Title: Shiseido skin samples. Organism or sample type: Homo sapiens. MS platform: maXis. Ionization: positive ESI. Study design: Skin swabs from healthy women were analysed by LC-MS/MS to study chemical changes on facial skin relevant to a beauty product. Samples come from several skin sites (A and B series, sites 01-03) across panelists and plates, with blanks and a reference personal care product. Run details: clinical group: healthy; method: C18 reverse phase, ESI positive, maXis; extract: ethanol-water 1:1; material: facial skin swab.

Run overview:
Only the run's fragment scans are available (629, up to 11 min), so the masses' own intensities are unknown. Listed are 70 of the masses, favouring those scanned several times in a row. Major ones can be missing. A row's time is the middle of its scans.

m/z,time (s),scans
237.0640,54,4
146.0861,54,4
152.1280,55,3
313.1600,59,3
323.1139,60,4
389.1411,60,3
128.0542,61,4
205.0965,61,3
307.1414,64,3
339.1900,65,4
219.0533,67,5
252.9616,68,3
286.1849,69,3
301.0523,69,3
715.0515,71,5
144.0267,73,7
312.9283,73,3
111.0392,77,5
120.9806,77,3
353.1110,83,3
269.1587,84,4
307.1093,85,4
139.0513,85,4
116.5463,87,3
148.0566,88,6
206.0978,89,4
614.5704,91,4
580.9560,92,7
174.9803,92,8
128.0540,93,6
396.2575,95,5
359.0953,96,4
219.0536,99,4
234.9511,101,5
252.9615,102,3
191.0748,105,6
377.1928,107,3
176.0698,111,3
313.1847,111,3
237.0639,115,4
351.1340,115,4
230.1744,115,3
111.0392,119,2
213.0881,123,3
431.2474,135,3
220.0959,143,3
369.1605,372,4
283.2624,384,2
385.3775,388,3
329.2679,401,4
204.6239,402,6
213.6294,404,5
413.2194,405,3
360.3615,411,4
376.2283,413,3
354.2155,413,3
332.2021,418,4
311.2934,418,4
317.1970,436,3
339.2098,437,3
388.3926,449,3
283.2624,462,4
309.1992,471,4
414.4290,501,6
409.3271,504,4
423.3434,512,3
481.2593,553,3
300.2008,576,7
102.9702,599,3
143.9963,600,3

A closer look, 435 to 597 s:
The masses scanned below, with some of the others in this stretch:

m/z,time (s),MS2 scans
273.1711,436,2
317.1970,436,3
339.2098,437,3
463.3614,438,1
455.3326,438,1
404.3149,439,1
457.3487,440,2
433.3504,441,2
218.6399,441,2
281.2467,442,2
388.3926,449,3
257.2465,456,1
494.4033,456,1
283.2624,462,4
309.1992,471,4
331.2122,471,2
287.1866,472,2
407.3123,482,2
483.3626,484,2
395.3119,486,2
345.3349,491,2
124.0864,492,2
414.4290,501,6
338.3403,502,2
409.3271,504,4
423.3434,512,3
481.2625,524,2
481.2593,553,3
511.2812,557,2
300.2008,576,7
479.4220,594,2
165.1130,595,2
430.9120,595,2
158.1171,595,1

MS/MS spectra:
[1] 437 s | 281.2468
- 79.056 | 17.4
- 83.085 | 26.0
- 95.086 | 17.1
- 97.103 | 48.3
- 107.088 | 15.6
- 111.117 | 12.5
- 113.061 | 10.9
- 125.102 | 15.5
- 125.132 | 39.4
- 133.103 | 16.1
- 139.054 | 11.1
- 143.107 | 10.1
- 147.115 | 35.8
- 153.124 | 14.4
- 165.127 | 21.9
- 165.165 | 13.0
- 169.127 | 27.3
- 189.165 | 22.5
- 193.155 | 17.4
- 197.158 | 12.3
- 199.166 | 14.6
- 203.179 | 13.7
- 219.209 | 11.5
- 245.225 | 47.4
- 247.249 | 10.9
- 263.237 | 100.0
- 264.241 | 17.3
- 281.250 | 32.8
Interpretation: The ion is C18H33O2+. Estimated probability 0.98.
Peak formulas, by exact mass: 79.056: C6H7+; 83.085: C6H11+ (C12H22O2 lost); 95.086: C7H11+ (C11H22O2 lost); 111.117: C8H15+ (C10H18O2 lost); 113.061: C6H9O2+ (C12H24 lost); 125.132: C9H17+ (C9H16O2 lost); 133.103: C10H13+; 143.107: C8H15O2+ (C10H18 lost); 147.115: C11H15+; 165.127: C11H17O+ (C7H16O lost); 165.165: C12H21+ (C6H12O2 lost); 203.179: C15H23+; 219.209: C16H27+ (C2H6O2 lost); 245.225: C18H29+ (2 H2O lost); 263.237: C18H31O+ (H2O lost); 281.250: C18H33O2+ (precursor)

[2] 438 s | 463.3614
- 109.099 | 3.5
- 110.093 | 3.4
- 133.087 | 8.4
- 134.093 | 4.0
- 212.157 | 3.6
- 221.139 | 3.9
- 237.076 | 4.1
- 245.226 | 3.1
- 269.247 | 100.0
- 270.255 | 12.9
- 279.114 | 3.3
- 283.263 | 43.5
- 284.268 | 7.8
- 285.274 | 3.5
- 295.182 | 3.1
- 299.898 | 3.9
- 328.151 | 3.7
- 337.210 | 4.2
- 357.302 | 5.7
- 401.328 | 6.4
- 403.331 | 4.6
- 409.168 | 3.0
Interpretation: Ion C25H51O7+, likely [M+H]+ of C25H50O7; structure open. Estimated probability 0.92. Likely class: Glycerolipids. A better scan would help confirm this.
Ranked candidates for C25H50O7 [M+H]+: CCCCCCCCCCCCCCCC(=O)OCCOCC(O)COCCOCCO (in silico): 0.13; CCCCCCCCCCCCCCCC(=O)OCCOCC(COCCO)OCCO (in silico): 0.05; none of these: 0.82
Peak formulas, by exact mass: 269.247: C17H33O2+ (C8H18O5 lost); 283.263: C18H35O2+ (C7H16O5 lost); 357.302: C21H41O4+ (C4H10O3 lost); 401.328: C23H45O5+ (C2H6O2 lost)

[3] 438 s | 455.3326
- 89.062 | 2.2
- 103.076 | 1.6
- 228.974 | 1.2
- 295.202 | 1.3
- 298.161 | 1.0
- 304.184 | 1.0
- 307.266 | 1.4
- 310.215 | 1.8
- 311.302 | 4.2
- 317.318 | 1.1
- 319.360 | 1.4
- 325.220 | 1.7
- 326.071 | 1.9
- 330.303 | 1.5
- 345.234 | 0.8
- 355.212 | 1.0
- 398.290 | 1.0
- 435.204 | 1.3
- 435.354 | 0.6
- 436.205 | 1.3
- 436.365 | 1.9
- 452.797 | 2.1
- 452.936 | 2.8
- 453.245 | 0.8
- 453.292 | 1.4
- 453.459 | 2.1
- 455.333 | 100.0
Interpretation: The ion is C24H48NaO6+. This ion alone may not settle the call.

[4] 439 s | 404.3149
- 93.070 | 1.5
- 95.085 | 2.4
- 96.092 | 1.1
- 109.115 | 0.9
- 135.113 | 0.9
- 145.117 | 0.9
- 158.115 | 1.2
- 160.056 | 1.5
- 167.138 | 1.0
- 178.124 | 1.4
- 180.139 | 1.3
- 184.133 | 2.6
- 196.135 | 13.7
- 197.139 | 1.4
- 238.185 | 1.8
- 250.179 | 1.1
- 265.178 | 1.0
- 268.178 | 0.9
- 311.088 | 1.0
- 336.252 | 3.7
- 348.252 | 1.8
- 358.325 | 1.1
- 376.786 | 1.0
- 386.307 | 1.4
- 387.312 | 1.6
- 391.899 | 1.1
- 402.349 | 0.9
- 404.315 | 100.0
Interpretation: Losses from the precursor: H2O to 386.307, C4H8 to 348.252, C5H8 to 336.252. Ranked ion formulas (unconfirmed): C25H42NO3+, score 0.87. If C25H42NO3+: fragment formulas: 386.307 C25H40NO2+, 348.252 C21H34NO3+, 336.252 C20H34NO3+, 265.178 C16H25O3+, 250.179 C15H24NO2+, 196.135 C11H18NO2+, 184.133 C10H18NO2+, 180.139 C11H18NO+, 178.124 C11H16NO+, 95.085 C7H11+, 93.070 C7H9+.

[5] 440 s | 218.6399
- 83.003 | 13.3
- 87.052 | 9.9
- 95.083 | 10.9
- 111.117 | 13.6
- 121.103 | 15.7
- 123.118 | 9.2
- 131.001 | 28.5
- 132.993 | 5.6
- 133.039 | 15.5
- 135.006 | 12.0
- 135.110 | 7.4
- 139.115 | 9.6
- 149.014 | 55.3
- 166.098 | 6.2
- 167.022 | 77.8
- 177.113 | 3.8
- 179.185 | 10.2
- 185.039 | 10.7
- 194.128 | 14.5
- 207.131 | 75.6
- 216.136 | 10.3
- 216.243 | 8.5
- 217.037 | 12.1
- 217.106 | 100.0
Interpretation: Unknown.

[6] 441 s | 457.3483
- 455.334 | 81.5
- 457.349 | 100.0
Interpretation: Ion formula probably C26H49O6+. A better scan would help confirm this.

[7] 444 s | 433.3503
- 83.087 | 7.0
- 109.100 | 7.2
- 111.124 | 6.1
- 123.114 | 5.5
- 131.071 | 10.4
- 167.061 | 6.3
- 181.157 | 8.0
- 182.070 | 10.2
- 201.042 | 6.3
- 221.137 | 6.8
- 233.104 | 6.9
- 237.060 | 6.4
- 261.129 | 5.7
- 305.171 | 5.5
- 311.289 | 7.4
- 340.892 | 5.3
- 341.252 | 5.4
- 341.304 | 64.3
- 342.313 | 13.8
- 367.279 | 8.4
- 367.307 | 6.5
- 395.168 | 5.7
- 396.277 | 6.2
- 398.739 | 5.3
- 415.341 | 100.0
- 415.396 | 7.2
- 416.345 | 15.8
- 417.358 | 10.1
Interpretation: Ion formula probably C24H49O6+. Estimated probability 0.58.
Ranked candidates for C24H48O6 [M+H]+: 3-(2,3-Dihydroxypropoxy)-2-hydroxypropyl stearate, CCCCCCCCCCCCCCCCCC(=O)OCC(O)COCC(O)CO: 0.43; none of these: 0.57
Peak formulas, by exact mass: 83.087: C6H11+; 109.100: C8H13+; 131.071: C6H11O3+; 181.157: C12H21O+; 341.304: C21H41O3+ (C3H8O3 lost); 415.341: C24H47O5+ (H2O lost)

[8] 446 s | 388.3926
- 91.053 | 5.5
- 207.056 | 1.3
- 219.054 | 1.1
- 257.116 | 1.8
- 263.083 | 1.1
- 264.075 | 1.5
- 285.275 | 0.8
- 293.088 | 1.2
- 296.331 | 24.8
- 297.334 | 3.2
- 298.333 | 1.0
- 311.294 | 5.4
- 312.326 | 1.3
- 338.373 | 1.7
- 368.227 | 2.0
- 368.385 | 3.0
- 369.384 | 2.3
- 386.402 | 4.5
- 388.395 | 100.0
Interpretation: [M]+ of C27H50N: N-Benzyldimethylstearyl ammonium, CCCCCCCCCCCCCCCCCC[N+](C)(C)Cc1ccccc1, or an isomer much like it. Estimated probability 0.95. Likely class: Benzene and substituted derivatives.
Ranked candidates for C27H50N [M]+: N-Benzyldimethylstearyl ammonium, CCCCCCCCCCCCCCCCCC[N+](C)(C)Cc1ccccc1: 0.39; benzyl-methyl-octyl-undecylazanium, CCCCCCCCCCC[N+](C)(CCCCCCCC)Cc1ccccc1: 0.04; none of these: 0.57
Peak formulas, by exact mass: 91.053: C7H7+; 296.331: C20H42N+ (C7H8 lost); 388.395: C27H50N+ (precursor)

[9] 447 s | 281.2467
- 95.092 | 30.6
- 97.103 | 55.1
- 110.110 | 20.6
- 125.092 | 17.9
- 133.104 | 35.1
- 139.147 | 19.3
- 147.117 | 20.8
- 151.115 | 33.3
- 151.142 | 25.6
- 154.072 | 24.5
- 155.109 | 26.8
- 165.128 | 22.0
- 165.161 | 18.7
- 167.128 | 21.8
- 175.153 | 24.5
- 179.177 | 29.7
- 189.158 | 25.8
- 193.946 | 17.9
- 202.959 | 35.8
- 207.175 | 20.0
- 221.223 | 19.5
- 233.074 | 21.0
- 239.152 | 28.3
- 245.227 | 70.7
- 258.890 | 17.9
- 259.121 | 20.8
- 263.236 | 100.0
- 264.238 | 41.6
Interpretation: Ion formula probably C18H33O2+. Some main peaks are unassigned, so the spectrum may be mixed.

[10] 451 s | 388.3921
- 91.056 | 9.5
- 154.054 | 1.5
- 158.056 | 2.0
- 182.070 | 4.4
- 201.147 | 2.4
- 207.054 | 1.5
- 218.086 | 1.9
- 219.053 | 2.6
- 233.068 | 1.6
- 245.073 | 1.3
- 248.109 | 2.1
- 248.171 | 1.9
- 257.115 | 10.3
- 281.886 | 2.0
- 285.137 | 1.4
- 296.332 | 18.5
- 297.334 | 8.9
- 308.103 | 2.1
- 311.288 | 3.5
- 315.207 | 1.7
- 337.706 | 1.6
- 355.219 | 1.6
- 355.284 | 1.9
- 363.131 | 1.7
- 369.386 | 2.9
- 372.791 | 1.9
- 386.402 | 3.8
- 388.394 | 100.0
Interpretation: Tentatively N-Benzyldimethylstearyl ammonium, CCCCCCCCCCCCCCCCCC[N+](C)(C)Cc1ccccc1 or a related isomer (C27H50N, [M]+).

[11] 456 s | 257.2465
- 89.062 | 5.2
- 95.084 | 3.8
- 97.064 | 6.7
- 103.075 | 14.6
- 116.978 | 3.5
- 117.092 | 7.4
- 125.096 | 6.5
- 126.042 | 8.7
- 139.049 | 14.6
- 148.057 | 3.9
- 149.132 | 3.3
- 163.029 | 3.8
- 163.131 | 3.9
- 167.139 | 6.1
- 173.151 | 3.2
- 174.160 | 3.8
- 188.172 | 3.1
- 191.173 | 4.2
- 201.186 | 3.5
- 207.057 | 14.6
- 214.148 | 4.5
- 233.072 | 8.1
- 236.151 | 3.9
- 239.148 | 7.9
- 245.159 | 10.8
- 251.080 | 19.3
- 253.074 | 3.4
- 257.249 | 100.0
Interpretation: The ion is C16H33O2+. A better scan would help confirm this.

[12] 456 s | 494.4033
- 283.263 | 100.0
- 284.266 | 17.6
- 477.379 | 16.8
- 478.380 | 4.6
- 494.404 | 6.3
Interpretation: The ion is C26H56NO7+. Some main peaks are unassigned, so the spectrum may be mixed.

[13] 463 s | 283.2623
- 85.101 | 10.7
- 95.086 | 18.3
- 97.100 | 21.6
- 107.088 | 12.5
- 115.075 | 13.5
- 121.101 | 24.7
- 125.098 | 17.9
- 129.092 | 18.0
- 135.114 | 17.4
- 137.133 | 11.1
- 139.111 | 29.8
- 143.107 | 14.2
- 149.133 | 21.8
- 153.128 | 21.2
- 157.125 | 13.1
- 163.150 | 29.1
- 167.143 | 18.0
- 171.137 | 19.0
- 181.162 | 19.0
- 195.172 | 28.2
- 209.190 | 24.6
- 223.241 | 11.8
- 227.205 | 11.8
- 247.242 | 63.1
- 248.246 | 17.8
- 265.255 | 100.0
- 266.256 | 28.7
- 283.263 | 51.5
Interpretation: The ion is C18H35O2+. Estimated probability 0.99. Likely class: Fatty Acyls.
Peak formulas, by exact mass: 85.101: C6H13+ (C12H22O2 lost); 95.086: C7H11+ (C11H24O2 lost); 97.100: C7H13+ (C11H22O2 lost); 115.075: C6H11O2+ (C12H24 lost); 121.101: C9H13+; 125.098: C8H13O+ (C10H22O lost); 129.092: C7H13O2+ (C11H22 lost); 137.133: C10H17+ (C8H18O2 lost); 139.111: C9H15O+ (C9H20O lost); 143.107: C8H15O2+ (C10H20 lost); 149.133: C11H17+; 153.128: C10H17O+ (C8H18O lost); 167.143: C11H19O+ (C7H16O lost); 171.137: C10H19O2+ (C8H16 lost); 195.172: C13H23O+ (C5H12O lost); 209.190: C14H25O+ (C4H10O lost); 223.241: C16H31+ (C2H4O2 lost); 247.242: C18H31+ (2 H2O lost); 265.255: C18H33O+ (H2O lost); 283.263: C18H35O2+ (precursor)

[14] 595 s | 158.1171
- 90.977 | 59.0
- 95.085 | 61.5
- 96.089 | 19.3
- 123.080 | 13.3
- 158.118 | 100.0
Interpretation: The ion is C8H16NO2+.

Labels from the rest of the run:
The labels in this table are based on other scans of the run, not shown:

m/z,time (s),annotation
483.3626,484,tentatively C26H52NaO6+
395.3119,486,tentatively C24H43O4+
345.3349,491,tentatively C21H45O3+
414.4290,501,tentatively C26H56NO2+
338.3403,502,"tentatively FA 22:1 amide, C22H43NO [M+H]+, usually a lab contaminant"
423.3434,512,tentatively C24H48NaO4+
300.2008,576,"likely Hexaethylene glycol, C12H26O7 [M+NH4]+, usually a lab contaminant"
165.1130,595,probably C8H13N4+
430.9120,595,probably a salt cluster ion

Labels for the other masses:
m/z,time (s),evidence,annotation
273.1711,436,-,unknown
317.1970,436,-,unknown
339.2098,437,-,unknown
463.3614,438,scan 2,probably C25H50O7 [M+H]+
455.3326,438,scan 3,probably C24H48NaO6+
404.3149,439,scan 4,unknown
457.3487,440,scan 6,tentatively C26H49O6+
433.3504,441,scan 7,tentatively C24H49O6+
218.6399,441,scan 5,unknown
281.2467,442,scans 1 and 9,C18H33O2+
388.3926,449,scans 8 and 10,"N-Benzyldimethylstearyl ammonium or an isomer, C27H50N [M]+, usually a lab contaminant"
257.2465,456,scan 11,probably C16H33O2+
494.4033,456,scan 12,probably C26H56NO7+ (the spectrum may be mixed)
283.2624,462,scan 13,C18H35O2+
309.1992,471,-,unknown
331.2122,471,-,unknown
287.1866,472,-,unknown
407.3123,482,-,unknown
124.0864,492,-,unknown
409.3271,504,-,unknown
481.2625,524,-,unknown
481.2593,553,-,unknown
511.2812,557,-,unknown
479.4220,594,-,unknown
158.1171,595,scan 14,probably C8H16NO2+